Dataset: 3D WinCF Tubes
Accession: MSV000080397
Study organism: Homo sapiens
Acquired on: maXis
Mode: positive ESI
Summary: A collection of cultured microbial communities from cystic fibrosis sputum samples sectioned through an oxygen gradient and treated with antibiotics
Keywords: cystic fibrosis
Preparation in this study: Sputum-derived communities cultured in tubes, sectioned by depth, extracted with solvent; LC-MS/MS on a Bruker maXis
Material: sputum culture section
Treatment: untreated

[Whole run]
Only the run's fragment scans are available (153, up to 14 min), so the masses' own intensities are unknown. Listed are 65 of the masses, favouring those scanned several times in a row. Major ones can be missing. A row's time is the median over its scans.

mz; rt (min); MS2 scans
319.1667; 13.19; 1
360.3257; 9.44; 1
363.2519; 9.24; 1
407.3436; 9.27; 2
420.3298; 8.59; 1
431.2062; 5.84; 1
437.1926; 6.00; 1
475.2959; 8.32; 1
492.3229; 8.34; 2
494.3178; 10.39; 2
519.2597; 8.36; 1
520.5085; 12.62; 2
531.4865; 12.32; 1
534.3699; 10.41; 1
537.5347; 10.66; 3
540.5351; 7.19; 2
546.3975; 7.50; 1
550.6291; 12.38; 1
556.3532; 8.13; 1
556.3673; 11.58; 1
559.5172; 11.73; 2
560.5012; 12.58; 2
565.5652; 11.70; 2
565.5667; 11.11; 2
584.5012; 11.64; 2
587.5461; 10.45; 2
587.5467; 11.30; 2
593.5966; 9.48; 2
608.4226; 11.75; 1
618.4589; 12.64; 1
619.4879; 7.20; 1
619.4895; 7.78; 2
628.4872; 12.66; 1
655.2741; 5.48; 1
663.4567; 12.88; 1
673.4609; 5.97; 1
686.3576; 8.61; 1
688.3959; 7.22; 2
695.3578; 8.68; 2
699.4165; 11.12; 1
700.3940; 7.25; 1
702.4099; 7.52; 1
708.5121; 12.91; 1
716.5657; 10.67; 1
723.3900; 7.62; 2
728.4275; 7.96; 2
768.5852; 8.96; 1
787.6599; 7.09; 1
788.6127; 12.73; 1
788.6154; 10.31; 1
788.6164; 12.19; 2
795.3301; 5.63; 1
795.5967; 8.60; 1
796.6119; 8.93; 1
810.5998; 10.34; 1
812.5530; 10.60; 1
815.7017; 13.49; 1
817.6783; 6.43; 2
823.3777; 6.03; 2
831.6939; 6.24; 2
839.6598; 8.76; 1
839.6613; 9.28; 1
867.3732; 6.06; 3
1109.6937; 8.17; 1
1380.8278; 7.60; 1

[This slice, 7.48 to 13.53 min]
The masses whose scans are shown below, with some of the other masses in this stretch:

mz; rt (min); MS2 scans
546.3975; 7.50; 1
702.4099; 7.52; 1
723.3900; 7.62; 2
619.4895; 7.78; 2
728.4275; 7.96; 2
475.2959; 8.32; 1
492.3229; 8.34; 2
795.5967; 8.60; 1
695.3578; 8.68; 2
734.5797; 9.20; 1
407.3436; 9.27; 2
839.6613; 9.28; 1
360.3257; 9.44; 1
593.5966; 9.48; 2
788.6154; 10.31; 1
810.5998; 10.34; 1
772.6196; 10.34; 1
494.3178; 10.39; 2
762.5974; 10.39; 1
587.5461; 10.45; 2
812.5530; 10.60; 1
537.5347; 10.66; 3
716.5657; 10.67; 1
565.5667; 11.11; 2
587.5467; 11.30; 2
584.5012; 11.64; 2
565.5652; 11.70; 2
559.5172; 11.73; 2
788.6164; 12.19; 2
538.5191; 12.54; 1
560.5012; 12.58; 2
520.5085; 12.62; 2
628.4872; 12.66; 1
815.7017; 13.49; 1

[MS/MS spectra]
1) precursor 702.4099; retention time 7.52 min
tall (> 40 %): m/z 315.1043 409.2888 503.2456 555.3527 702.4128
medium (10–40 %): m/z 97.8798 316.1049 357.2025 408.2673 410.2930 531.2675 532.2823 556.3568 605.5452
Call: [M+Na]+ of C34H62O13; a weak lead is CCCCCCCCCC(CC(=O)O)OC(=O)CC(CCCCCCC)OC1OC(C)C(O)C(O)C1OC1OC(C)C(O)C(O)C1O or something close to it. The selected precursor is its M+1 isotope peak. (p = 0.51)

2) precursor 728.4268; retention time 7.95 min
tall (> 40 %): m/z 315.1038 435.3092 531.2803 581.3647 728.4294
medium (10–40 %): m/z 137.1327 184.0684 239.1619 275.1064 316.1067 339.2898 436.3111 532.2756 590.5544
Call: Small ions: 137.1327 C10H17+.

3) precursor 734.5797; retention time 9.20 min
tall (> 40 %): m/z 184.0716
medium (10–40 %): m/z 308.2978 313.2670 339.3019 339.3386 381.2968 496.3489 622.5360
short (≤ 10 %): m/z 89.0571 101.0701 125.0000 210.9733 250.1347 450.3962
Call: Small ions: 101.0701 C4H9N2O+.

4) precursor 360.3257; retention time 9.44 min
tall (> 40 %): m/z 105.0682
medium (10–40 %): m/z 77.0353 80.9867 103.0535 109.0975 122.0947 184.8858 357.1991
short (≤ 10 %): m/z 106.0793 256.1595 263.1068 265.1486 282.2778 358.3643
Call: Ion C24H42NO+, likely [M+H]+ of C24H41NO; structure open. (p = 0.95).
Annotated peaks:
- 282.2778: C18H36NO+ (loss of C6H6)
- 122.0947: C8H12N+
- 105.0682: C8H9+
- 103.0535: C8H7+

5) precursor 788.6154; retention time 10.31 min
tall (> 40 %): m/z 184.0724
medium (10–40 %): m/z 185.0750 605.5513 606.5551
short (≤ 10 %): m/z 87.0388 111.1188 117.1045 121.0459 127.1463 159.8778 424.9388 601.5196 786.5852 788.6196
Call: PC 36:1, C44H86NO8P, [M+H]+; phosphatidylcholine by its class-specific fragments.
Annotated peaks:
- 788.6196: C44H87NO8P+ (precursor)
- 605.5513: C39H73O4+

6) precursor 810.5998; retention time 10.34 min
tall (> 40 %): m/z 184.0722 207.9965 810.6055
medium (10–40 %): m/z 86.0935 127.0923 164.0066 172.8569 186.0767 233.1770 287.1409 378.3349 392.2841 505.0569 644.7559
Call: Elutes with scan 5, and the two masses fit one molecule, C44H86NO8P, as [M+H]+ there and [M+Na]+ here. Going by this scan only: phosphatidylcholine; PC 38:4; C46H84NO8P; [M+H]+.
Annotated peaks:
- 810.6055: C46H85NO8P+ (precursor)
- 378.3349: C24H44NO2+

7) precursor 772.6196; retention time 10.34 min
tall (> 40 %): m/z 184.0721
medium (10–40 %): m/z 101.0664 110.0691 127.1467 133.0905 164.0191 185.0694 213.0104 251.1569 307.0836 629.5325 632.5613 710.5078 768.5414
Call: Lipid: PC O-36:2 (C44H86NO7P, [M+H]+).
Annotated peaks:
- 632.5613: C40H74NO4+
- 127.1467: C9H19+

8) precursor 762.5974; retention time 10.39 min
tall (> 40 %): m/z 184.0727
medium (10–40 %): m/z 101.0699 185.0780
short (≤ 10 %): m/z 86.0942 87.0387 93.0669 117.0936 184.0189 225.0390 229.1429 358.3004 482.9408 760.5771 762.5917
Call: [M+H]+ of PC 34:0, C42H84NO8P (rule-based lipid annotation).
Annotated peaks:
- 762.5917: C42H85NO8P+ (precursor)
- 229.1429: C12H21O4+

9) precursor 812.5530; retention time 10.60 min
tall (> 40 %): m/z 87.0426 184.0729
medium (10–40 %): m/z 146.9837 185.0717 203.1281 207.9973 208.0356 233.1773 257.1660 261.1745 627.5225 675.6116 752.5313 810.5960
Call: Precursor loses C2H4O2 to 752.5313. Small ions: 87.0426 C4H7O2+.

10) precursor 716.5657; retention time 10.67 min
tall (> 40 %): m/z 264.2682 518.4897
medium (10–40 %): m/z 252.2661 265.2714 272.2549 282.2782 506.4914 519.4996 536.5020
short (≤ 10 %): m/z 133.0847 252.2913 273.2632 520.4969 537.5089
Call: Ion C40H78NO9+, likely [M+H]+ of C40H77NO9; structure open. (p = 0.95). Class: Sphingolipids.
Annotated peaks:
- 536.5020: C34H66NO3+
- 518.4897: C34H64NO2+
- 506.4914: C33H64NO2+
- 282.2782: C18H36NO+
- 264.2682: C18H34N+
- 252.2661: C17H34N+

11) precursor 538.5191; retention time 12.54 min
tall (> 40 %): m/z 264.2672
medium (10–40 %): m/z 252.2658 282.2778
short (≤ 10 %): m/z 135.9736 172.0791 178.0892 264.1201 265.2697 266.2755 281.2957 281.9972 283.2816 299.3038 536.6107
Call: Level 3: Cer 18:1;O2/16:0 | C34H67NO3 | [M+H]+.
Annotated peaks:
- 282.2778: C18H36NO+
- 264.2672: C18H34N+
- 252.2658: C17H34N+

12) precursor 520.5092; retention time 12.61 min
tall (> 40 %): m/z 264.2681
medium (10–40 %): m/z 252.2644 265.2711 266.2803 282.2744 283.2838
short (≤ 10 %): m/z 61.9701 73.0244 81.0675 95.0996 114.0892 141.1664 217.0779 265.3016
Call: Level 3: Cer 18:1;O2/16:0 | C34H67NO3 | [M+H-H2O]+.
Annotated peaks:
- 264.2681: C18H34N+

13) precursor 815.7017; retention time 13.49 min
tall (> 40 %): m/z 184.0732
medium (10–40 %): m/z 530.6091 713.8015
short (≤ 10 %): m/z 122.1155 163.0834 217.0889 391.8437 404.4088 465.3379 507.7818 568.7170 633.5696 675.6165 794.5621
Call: [M+H]+ of SM 42:1;O2, C47H95N2O6P (rule-based lipid annotation).
Annotated peaks:
- 633.5696: C36H78N2O4P+

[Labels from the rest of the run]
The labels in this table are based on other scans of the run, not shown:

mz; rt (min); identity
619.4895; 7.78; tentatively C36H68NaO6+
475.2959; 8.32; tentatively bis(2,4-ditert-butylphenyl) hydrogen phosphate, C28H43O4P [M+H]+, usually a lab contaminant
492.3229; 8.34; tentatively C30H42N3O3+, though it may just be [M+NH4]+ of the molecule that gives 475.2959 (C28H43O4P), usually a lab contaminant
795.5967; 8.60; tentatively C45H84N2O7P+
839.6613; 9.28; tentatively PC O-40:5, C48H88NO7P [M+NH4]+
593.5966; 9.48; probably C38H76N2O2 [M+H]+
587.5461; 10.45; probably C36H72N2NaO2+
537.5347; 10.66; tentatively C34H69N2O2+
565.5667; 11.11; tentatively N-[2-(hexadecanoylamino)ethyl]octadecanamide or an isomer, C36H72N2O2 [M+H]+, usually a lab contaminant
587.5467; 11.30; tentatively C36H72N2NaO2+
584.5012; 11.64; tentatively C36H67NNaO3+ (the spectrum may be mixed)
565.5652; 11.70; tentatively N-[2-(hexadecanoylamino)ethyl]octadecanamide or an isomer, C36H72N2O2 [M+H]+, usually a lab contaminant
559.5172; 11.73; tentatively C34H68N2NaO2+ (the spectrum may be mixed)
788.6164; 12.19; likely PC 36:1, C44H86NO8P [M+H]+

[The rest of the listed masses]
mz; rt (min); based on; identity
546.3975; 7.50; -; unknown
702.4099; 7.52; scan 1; perhaps an isotope peak of C34H62NaO13+
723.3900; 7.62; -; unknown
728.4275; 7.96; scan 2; unknown
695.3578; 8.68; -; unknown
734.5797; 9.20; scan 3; unknown
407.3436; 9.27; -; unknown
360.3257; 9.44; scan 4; probably C24H41NO [M+H]+
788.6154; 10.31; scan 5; PC 36:1, C44H86NO8P [M+H]+
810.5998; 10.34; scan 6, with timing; PC 38:4, C46H84NO8P [M+H]+, though it may just be [M+Na]+ of the molecule that gives 788.6154 (PC 36:1)
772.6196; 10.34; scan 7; PC O-36:2, C44H86NO7P [M+H]+
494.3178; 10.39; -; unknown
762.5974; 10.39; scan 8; PC 34:0, C42H84NO8P [M+H]+
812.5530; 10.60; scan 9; unknown
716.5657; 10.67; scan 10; probably C40H77NO9 [M+H]+
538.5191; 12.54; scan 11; Cer 18:1;O2/16:0, C34H67NO3 [M+H]+
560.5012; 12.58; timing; probably [M+Na]+ of the molecule that gives 538.5191 (Cer 18:1;O2/16:0)
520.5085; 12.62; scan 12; Cer 18:1;O2/16:0, C34H67NO3 [M+H-H2O]+
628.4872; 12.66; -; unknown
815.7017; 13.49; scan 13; SM 42:1;O2, C47H95N2O6P [M+H]+

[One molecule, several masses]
- At 12.54 min, 2 masses probably come from one molecule, Cer 18:1;O2/16:0 (C34H67NO3): 538.5191 [M+H]+ and 560.5012 [M+Na]+.